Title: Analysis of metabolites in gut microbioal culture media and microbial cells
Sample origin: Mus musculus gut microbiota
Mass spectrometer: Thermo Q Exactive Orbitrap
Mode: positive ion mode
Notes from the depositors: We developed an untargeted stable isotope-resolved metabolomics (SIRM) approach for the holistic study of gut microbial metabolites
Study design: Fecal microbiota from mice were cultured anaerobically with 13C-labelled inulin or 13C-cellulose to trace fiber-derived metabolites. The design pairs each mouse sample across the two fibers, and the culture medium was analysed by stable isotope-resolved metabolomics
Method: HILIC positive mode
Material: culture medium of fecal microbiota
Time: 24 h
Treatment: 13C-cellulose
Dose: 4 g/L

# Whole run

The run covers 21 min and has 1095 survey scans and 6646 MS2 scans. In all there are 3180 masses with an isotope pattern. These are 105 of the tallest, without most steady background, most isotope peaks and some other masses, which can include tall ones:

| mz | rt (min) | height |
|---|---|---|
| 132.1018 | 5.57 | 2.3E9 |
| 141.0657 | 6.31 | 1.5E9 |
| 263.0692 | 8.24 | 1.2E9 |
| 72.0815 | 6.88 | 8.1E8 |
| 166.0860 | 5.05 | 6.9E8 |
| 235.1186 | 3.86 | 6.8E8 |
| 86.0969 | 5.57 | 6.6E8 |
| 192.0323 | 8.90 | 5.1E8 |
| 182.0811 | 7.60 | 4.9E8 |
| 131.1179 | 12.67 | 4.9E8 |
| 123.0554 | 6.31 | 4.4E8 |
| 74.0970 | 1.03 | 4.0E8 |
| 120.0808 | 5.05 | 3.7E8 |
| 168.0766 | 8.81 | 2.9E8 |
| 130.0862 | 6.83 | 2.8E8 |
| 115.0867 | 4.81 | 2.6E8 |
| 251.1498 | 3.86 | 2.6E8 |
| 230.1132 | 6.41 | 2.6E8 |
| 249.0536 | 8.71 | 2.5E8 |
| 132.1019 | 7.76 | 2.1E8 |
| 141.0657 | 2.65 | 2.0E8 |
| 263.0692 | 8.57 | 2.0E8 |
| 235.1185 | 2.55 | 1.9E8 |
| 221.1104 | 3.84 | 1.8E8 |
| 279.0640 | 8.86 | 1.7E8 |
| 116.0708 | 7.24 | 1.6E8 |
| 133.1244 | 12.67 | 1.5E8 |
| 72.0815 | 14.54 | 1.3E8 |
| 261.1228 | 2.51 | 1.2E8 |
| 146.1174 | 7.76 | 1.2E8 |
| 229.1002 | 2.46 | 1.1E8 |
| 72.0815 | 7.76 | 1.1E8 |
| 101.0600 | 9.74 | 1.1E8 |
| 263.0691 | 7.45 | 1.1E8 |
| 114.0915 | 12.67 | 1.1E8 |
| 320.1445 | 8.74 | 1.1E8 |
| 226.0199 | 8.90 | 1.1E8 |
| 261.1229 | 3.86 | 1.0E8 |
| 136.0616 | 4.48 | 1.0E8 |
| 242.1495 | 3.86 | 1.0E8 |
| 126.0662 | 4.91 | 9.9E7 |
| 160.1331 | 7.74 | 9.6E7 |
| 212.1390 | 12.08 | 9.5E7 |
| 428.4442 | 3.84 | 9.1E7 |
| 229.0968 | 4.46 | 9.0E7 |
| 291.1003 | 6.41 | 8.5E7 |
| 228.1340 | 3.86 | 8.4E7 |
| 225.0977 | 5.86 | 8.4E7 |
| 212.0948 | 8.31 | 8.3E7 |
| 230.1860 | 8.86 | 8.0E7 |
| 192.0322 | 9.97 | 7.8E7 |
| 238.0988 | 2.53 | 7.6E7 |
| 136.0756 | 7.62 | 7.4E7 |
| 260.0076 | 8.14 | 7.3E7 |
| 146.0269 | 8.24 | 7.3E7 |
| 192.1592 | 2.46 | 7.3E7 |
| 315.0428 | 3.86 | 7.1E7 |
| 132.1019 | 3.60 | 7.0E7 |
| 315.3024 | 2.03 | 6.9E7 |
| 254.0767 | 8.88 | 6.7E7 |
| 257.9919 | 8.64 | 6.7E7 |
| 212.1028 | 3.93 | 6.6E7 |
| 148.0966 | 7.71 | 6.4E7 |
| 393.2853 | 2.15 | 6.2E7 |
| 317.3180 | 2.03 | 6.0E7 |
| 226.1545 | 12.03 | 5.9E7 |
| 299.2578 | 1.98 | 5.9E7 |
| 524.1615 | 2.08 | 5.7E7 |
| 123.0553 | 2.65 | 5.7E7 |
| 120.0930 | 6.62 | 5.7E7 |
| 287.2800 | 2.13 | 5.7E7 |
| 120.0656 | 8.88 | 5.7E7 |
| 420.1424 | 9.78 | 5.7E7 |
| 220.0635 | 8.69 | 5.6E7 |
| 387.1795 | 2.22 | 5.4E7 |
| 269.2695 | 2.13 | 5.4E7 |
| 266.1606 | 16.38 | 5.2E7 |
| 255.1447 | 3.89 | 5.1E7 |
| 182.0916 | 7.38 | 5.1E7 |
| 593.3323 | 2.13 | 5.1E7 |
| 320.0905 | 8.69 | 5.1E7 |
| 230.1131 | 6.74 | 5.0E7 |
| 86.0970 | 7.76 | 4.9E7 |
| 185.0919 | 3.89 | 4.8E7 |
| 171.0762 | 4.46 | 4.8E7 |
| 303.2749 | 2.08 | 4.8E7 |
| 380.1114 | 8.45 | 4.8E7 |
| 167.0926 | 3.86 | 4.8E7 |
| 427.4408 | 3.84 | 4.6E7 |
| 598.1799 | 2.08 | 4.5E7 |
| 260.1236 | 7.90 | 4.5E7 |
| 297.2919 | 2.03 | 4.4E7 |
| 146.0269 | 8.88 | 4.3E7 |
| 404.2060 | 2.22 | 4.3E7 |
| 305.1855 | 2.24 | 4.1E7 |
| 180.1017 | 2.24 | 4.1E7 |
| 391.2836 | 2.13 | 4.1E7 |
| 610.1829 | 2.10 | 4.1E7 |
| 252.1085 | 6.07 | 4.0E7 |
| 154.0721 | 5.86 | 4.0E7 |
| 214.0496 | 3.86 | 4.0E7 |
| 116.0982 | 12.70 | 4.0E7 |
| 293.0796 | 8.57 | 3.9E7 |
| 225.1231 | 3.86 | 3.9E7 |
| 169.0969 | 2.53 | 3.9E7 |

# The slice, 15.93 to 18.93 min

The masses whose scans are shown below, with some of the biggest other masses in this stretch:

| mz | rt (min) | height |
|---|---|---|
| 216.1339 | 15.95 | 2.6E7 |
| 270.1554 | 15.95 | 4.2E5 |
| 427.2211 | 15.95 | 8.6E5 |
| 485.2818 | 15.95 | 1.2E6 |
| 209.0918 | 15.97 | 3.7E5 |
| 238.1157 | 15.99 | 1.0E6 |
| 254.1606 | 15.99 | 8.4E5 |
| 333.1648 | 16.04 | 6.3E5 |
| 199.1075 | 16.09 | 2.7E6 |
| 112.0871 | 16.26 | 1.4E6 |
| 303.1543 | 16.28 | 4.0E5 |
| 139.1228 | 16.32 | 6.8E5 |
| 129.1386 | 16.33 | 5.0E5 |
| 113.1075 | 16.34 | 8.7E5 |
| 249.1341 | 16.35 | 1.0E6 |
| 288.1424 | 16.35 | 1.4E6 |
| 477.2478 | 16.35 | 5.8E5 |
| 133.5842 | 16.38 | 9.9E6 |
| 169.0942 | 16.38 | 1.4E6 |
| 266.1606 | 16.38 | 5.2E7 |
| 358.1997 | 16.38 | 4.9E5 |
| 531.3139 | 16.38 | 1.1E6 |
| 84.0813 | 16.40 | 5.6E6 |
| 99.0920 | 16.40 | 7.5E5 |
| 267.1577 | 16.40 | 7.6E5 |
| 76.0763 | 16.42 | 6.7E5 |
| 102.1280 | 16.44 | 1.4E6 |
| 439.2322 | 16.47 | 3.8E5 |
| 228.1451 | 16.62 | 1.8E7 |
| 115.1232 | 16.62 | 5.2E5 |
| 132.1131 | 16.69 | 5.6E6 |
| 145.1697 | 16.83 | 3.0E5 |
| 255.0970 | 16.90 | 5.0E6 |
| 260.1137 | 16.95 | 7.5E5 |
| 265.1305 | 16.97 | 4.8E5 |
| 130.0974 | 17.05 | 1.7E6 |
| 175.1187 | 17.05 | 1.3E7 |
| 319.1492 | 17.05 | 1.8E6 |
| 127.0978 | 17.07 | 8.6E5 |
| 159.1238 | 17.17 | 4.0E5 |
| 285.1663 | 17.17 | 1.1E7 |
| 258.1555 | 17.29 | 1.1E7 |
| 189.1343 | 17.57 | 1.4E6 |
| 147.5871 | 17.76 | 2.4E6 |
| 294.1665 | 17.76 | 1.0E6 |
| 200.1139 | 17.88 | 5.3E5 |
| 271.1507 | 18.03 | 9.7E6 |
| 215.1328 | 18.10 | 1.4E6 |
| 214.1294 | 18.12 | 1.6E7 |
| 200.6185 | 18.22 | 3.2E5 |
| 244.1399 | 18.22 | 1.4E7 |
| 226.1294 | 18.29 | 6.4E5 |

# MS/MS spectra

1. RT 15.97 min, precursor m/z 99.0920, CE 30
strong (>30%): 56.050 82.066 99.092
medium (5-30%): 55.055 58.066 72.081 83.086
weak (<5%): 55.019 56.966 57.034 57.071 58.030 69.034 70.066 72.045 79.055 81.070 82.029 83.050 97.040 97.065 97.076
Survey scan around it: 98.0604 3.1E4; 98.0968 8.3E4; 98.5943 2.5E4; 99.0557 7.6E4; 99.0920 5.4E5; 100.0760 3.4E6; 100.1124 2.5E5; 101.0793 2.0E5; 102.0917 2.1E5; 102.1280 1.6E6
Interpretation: Ion formula C5H11N2+; adduct and structure open. Estimated probability 0.93.
Assigned peaks: 55.055 C4H7+ (CH4N2 lost) | 56.050 C3H6N+ (C2H5N lost) | 57.071 C4H9+ (CH2N2 lost) | 58.066 C3H8N+ (C2H3N lost) | 70.066 C4H8N+ (CH3N lost) | 72.081 C4H10N+ (HCN lost) | 82.066 C5H8N+ (NH3 lost) | 99.092 precursor

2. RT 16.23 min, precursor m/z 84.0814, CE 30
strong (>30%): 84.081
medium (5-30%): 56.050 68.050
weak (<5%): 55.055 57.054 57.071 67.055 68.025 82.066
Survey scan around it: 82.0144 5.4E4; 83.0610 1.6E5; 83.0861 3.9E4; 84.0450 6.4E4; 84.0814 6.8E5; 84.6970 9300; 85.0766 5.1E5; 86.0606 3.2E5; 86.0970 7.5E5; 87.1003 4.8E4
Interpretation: C5H10N+; most likely C5H9N as [M+H]+. No structure assigned. Estimated probability 0.80.
Ranked candidates for C5H9N [M+H]+: 0.11 Pentanenitrile, CCCCC#N | 0.10 1-Piperideine, C1=NCCCC1 | 0.09 2-methyl-1-azabicyclo[1.1.1]pentane, CC1C2CN1C2 | 0.08 1,2,3,6-Tetrahydropyridine, C1=CCNCC1 | 0.04 2-ethylcyclopropen-1-amine, CCC1=C(N)C1 | 0.58 other
Assigned peaks: 55.055 C4H7+ (CH3N lost) | 56.050 C3H6N+ (C2H4 lost) | 67.055 C5H7+ (NH3 lost) | 68.050 C4H6N+ (CH4 lost) | 84.081 precursor

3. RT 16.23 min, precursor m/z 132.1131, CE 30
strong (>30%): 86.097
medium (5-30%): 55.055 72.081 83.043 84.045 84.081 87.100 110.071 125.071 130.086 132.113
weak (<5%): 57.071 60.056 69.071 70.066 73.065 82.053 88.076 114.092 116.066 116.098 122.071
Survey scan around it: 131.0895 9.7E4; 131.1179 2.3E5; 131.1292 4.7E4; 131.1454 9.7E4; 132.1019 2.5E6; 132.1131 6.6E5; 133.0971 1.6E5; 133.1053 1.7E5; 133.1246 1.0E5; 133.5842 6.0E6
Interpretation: C5H14N3O+; most likely C5H13N3O as [M+H]+. No structure assigned. The spectrum may be mixed.

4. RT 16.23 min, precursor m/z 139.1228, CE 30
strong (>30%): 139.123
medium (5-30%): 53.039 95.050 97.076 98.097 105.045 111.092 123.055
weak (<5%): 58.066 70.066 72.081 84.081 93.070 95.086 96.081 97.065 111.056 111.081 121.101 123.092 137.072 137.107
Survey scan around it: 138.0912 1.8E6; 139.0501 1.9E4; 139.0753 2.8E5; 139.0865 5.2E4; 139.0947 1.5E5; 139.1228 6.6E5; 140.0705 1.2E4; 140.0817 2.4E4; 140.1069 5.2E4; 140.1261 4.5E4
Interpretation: Ion formula probably C8H15N2+. Estimated probability 0.83.
Assigned peaks: 53.039 C4H5+ (C4H10N2 lost) | 58.066 C3H8N+ (C5H7N lost) | 70.066 C4H8N+ (C4H7N lost) | 72.081 C4H10N+ (C4H5N lost) | 84.081 C5H10N+ (C3H5N lost) | 93.070 C7H9+ (CH6N2 lost) | 95.086 C7H11+ (CH4N2 lost) | 96.081 C6H10N+ (C2H5N lost) | 97.076 C5H9N2+ (C3H6 lost) | 98.097 C6H12N+ (C2H3N lost) | 111.092 C6H11N2+ (C2H4 lost) | 123.092 C7H11N2+ (CH4 lost) | 139.123 precursor

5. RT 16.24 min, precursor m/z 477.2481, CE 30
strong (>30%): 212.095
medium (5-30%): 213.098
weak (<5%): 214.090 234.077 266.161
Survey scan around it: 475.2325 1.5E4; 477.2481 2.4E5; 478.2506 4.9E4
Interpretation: Not annotated.

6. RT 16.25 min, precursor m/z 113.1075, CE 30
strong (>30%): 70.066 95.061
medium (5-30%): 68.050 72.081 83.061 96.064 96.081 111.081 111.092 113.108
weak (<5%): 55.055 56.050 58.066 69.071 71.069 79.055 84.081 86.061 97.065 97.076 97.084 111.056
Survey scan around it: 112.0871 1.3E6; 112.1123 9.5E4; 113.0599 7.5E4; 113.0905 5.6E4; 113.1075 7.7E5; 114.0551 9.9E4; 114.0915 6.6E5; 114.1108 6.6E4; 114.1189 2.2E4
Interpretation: C6H13N2+; most likely C6H12N2 as [M+H]+. No structure assigned.

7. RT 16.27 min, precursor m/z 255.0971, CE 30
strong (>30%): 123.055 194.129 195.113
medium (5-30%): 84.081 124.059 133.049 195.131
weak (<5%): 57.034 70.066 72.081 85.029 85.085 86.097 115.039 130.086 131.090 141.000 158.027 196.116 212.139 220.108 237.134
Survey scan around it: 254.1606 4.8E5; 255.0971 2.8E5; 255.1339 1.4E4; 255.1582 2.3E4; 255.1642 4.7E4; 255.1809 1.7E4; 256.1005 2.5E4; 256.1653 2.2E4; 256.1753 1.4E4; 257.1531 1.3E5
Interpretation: Likely Nicotinamide riboside, NC(=O)c1ccc[n+](C2OC(CO)C(O)C2O)c1 (C11H15N2O5, [M]+). Estimated probability 0.80. Likely class: Organooxygen compounds.
Ranked candidates for C11H15N2O5 [M]+: 0.80 Nicotinamide riboside, NC(=O)c1ccc[n+](C2OC(CO)C(O)C2O)c1 | 0.20 other
Assigned peaks: 84.081 C5H10N+ (C6H5NO5 lost) | 123.055 C6H7N2O+ (C5H8O4 lost) | 133.049 C5H9O4+ from *C1OC(CO)C(O)C1O

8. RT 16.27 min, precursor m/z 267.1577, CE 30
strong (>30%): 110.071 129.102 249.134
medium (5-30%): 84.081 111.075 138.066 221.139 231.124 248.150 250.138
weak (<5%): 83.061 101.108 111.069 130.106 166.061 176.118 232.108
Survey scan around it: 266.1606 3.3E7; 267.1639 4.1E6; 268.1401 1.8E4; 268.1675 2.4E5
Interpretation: By mass alone: 138.066 C6H8N3O+, 84.081 C5H10N+. The spectrum may be mixed.

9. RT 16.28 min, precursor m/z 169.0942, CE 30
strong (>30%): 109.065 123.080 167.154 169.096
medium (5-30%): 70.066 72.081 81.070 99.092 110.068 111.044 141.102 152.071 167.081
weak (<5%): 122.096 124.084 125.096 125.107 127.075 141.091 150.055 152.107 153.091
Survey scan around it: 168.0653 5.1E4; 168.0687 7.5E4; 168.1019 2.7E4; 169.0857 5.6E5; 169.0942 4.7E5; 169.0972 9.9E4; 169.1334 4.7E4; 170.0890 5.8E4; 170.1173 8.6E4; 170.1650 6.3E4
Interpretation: Ion formula probably C6H14N2NaO2+. Another ion of the same compound would help confirm this. Much of the strong signal is not assigned to this ion. The spectrum may be mixed.

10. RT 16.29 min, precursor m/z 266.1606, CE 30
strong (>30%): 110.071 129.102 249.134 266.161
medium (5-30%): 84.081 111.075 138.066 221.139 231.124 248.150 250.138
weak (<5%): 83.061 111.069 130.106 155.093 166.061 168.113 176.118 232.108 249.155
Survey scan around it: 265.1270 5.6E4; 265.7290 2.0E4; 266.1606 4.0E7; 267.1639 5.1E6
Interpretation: C12H20N5O2+; most likely C12H19N5O2 as [M+H]+. No structure assigned. Estimated probability 0.76. Likely class: Carboxylic acids and derivatives.
Ranked candidates for C12H19N5O2 [M+H]+: 0.15 NCCCCC1NC(=O)C(Cc2cnc[nH]2)NC1=O (in silico) | 0.85 other
Assigned peaks: 84.081 C5H10N+ (C7H10N4O2 lost) | 110.071 C5H8N3+ (C7H12N2O2 lost) | 129.102 C6H13N2O+ (C6H7N3O lost) | 138.066 C6H8N3O+ (C6H12N2O lost) | 231.124 C12H15N4O+ (H2O + NH3 lost) | 248.150 C12H18N5O+ (H2O lost) | 249.134 C12H17N4O2+ (NH3 lost) | 266.161 precursor

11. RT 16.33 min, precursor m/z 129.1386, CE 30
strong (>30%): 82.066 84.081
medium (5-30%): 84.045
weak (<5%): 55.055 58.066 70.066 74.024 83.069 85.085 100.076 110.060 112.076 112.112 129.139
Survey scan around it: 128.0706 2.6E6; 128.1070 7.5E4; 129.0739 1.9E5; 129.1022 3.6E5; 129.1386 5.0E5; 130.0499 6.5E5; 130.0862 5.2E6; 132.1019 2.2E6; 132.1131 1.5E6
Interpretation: C7H17N2+; most likely C7H16N2 as [M+H]+. No structure assigned. Estimated probability 0.86. The spectrum may be mixed.
Assigned peaks: 84.081 C5H10N+ (C2H7N lost) | 112.112 C7H14N+ (NH3 lost) | 129.139 precursor

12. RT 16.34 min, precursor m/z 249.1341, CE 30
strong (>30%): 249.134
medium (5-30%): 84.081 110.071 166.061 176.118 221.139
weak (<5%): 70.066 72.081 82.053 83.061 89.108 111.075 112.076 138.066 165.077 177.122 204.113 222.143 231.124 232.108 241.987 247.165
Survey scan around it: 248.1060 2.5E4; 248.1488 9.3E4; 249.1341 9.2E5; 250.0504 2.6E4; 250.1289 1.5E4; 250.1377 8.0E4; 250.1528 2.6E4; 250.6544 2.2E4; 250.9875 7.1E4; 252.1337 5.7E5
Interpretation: Ion formula C12H17N4O2+; adduct and structure open. Estimated probability 0.96.
Assigned peaks: 70.066 C4H8N+ (C8H9N3O2 lost) | 72.081 C4H10N+ (C8H7N3O2 lost) | 83.061 C4H7N2+ (C8H10N2O2 lost) | 84.081 C5H10N+ (C7H7N3O2 lost) | 89.108 C4H13N2+ (C8H4N2O2 lost) | 110.071 C5H8N3+ (C7H9NO2 lost) | 138.066 C6H8N3O+ (C6H9NO lost) | 165.077 C7H9N4O+ (C5H8O lost) | 166.061 C7H8N3O2+ (C5H9N lost) | 176.118 C10H14N3+ (C2H3NO2 lost) | 204.113 C11H14N3O+ (CH3NO lost) | 231.124 C12H15N4O+ (H2O lost) | 232.108 C12H14N3O2+ (NH3 lost) | 249.134 precursor

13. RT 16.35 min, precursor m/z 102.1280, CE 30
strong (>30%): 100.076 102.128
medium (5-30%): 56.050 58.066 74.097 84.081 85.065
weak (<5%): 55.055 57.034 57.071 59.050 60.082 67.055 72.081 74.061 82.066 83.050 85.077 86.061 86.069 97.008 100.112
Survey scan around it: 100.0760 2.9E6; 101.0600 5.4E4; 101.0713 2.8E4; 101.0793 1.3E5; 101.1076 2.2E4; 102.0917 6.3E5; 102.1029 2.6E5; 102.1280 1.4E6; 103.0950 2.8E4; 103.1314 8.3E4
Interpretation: Ion formula probably C6H16N+.

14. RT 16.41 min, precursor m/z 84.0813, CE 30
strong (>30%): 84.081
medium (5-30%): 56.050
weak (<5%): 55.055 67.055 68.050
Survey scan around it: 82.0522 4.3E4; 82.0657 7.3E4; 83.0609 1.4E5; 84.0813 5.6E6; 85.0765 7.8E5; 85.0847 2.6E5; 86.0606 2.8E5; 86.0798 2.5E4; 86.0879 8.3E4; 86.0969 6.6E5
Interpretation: Ion formula C5H10N+; adduct and structure open. Estimated probability 1.00.
Ranked candidates: 0.15 Prolinol, OCC1CCCN1 as [M+H-H2O]+ | 0.10 piperidin-3-ol, OC1CCCNC1 as [M+H-H2O]+ | 0.05 Tetrahydropyridine, C1=CNCCC1 as [M+H]+ | 0.70 other
Assigned peaks: 55.055 C4H7+ (CH3N lost) | 56.050 C3H6N+ (C2H4 lost) | 67.055 C5H7+ (NH3 lost) | 68.050 C4H6N+ (CH4 lost) | 84.081 precursor

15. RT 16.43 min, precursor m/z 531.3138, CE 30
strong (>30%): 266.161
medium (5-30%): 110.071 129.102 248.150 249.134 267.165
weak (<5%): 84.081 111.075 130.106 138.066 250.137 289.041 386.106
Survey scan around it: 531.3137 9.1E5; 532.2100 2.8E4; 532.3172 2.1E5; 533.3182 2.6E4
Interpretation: Elutes with scan 10, and together they fit one molecule, C12H19N5O2, as [M+H]+ there and [2M+H]+ here. So this ion is probably C24H39N10O4+.
Assigned peaks: 110.071 C5H8N3+ | 129.102 C6H13N2O+ | 248.150 C12H18N5O+ | 249.134 C12H17N4O2+ | 266.161 C12H20N5O2+

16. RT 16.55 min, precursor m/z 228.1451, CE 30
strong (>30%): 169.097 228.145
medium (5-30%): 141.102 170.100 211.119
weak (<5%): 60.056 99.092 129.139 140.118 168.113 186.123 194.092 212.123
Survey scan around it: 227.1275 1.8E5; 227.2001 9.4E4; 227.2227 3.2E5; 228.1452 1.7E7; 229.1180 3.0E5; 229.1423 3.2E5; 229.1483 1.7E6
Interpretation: C9H18N5O2+; most likely C9H17N5O2 as [M+H]+. No structure assigned. Estimated probability 0.97. Likely class: Carboxylic acids and derivatives.
Assigned peaks: 141.102 C7H13N2O+ (C2H5N3O lost) | 168.113 C8H14N3O+ (CH4N2O lost) | 169.097 C8H13N2O2+ (CH5N3 lost) | 211.119 C9H15N4O2+ (NH3 lost) | 228.145 precursor

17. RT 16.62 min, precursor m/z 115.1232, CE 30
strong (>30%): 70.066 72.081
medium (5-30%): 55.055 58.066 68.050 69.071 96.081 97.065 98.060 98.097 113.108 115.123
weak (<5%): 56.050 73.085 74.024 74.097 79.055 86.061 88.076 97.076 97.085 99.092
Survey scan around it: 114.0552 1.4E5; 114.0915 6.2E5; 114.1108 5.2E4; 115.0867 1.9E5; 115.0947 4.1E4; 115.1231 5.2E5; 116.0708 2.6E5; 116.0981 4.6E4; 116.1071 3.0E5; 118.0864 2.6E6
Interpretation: C6H15N2+; most likely C6H14N2 as [M+H]+. No structure assigned. Estimated probability 0.79.
Assigned peaks: 55.055 C4H7+ (C2H8N2 lost) | 58.066 C3H8N+ (C3H7N lost) | 69.071 C5H9+ (CH6N2 lost) | 70.066 C4H8N+ (C2H7N lost) | 72.081 C4H10N+ (C2H5N lost) | 98.097 C6H12N+ (NH3 lost) | 115.123 precursor

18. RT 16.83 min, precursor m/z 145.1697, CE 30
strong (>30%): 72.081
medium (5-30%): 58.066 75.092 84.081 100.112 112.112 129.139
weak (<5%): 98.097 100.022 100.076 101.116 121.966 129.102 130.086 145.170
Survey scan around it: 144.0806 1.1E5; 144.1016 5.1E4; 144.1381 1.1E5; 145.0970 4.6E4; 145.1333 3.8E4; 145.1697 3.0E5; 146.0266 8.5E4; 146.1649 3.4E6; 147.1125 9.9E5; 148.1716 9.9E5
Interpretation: Ion formula C8H21N2+; adduct and structure open. Estimated probability 1.00. Likely class: Organonitrogen compounds.
Assigned peaks: 58.066 C3H8N+ (C5H13N lost) | 72.081 C4H10N+ (C4H11N lost) | 75.092 C3H11N2+ (C5H10 lost) | 100.112 C6H14N+ (C2H7N lost) | 129.139 C7H17N2+ (CH4 lost) | 145.170 precursor

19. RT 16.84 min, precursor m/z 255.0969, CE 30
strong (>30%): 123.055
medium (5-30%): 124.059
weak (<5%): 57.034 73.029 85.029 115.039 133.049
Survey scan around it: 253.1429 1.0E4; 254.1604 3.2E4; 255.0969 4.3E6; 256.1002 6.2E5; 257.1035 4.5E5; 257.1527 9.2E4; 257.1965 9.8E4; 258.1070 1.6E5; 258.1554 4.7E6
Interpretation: Level 2: Nicotinamide riboside | C11H15N2O5 | [M]+ | NC(=O)c1ccc[n+](C2OC(CO)C(O)C2O)c1. (Organic oxygen compounds / Organooxygen compounds).
Assigned peaks: 57.034 C3H5O+ (C8H10N2O4 lost) | 73.029 C3H5O2+ (C8H10N2O3 lost) | 85.029 C4H5O2+ (C7H10N2O3 lost) | 115.039 C5H7O3+ (C6H8N2O2 lost) | 123.055 C6H7N2O+ (C5H8O4 lost) | 133.049 C5H9O4+ from *C1OC(CO)C(O)C1O

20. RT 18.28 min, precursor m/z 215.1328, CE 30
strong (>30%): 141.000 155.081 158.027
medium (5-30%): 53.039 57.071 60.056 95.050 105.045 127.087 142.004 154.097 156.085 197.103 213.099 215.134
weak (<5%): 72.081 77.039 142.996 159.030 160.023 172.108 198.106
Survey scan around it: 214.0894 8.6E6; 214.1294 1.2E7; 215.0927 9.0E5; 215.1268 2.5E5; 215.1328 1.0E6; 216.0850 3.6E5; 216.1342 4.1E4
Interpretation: By mass alone: 57.071 C4H9+, 53.039 C4H5+. The spectrum may be mixed.

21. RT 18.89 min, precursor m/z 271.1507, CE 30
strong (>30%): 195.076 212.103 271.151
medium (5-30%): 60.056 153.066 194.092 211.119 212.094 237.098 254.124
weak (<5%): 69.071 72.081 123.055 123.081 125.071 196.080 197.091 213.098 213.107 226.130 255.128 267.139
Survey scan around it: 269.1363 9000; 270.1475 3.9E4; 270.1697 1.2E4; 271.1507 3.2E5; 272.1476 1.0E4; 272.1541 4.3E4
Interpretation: C10H19N6O3+; most likely C10H18N6O3 as [M+H]+. No structure assigned. Estimated probability 0.94. Likely class: Carboxylic acids and derivatives.
Ranked candidates for C10H18N6O3 [M+H]+: 0.13 N=C(N)NCCCC1NC(=O)C(CC(N)=O)NC1=O (in silico) | 0.87 other
Assigned peaks: 69.071 C5H9+ | 72.081 C4H10N+ (C6H9N5O3 lost) | 123.055 C6H7N2O+ (C4H12N4O2 lost) | 153.066 C7H9N2O2+ (C3H10N4O lost) | 194.092 C9H12N3O2+ (CH7N3O lost) | 211.119 C9H15N4O2+ (CH4N2O lost) | 212.103 C9H14N3O3+ (CH5N3 lost) | 226.130 C9H16N5O2+ (CH3NO lost) | 254.124 C10H16N5O3+ (NH3 lost) | 271.151 precursor

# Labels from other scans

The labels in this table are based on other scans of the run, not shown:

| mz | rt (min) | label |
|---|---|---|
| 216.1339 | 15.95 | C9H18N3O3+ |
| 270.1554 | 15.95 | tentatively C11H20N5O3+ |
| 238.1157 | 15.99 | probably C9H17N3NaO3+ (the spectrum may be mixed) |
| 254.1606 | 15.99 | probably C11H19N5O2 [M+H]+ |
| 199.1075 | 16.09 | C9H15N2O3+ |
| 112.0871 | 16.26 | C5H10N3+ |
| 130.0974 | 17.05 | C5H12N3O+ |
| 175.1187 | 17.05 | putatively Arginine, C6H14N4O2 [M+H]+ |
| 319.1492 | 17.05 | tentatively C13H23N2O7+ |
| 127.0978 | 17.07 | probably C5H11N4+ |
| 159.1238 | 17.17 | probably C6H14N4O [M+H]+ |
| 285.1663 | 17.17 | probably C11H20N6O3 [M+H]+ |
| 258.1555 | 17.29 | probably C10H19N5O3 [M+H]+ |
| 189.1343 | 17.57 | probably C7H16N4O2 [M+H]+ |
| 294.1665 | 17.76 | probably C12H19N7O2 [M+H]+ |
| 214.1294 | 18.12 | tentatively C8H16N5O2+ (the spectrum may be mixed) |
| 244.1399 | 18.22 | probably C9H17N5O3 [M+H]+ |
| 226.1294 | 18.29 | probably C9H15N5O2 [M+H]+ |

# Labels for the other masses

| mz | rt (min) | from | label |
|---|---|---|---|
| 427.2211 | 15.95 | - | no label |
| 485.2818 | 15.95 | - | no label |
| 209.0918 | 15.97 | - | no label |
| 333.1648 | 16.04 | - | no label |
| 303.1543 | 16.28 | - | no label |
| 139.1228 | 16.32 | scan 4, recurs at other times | tentatively C8H15N2+ (perhaps background, or a peak's tail) |
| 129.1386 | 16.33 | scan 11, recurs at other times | probably C7H16N2 [M+H]+ (the spectrum may be mixed) (perhaps background, or a peak's tail) |
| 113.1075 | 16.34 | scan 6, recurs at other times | probably C6H12N2 [M+H]+ (perhaps background, or a peak's tail) |
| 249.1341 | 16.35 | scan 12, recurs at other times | C12H17N4O2+ (perhaps background, or a peak's tail) |
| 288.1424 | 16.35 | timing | probably [M+Na]+ of the molecule that gives 266.1606 (C12H19N5O2) |
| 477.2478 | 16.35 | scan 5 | no label |
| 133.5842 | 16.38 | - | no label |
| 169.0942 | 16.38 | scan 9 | tentatively C6H14N2NaO2+ (the spectrum may be mixed) |
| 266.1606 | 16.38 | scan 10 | probably C12H19N5O2 [M+H]+ |
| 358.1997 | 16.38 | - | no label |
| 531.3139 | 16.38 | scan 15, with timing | probably [2M+H]+ of the molecule that gives 266.1606 (C12H19N5O2) |
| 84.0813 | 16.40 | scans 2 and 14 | probably C5H9N [M+H]+ |
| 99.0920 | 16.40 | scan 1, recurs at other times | C5H11N2+ (perhaps background, or a peak's tail) |
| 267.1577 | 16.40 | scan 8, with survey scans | probably an isotope peak of 266.1606 |
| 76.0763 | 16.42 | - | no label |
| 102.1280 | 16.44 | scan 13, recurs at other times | tentatively C6H16N+ (perhaps background, or a peak's tail) |
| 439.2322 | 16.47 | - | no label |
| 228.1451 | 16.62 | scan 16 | probably C9H17N5O2 [M+H]+ |
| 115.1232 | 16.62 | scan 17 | probably C6H14N2 [M+H]+ |
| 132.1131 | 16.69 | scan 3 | probably C5H13N3O [M+H]+ (the spectrum may be mixed) |
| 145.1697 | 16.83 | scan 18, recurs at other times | C8H21N2+ (perhaps background, or a peak's tail) |
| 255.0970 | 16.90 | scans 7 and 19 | likely Nicotinamide riboside, C11H15N2O5 [M]+ |
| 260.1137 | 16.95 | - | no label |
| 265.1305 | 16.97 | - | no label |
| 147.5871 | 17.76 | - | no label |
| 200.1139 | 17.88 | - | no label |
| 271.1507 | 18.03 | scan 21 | probably C10H18N6O3 [M+H]+ |
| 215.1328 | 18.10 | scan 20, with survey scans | probably an isotope peak of 214.1294 |
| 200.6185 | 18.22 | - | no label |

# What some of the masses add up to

- At 16.38 min, 3 masses probably come from one molecule, C12H19N5O2: 266.1606 [M+H]+, 288.1424 [M+Na]+ and 531.3139 [2M+H]+.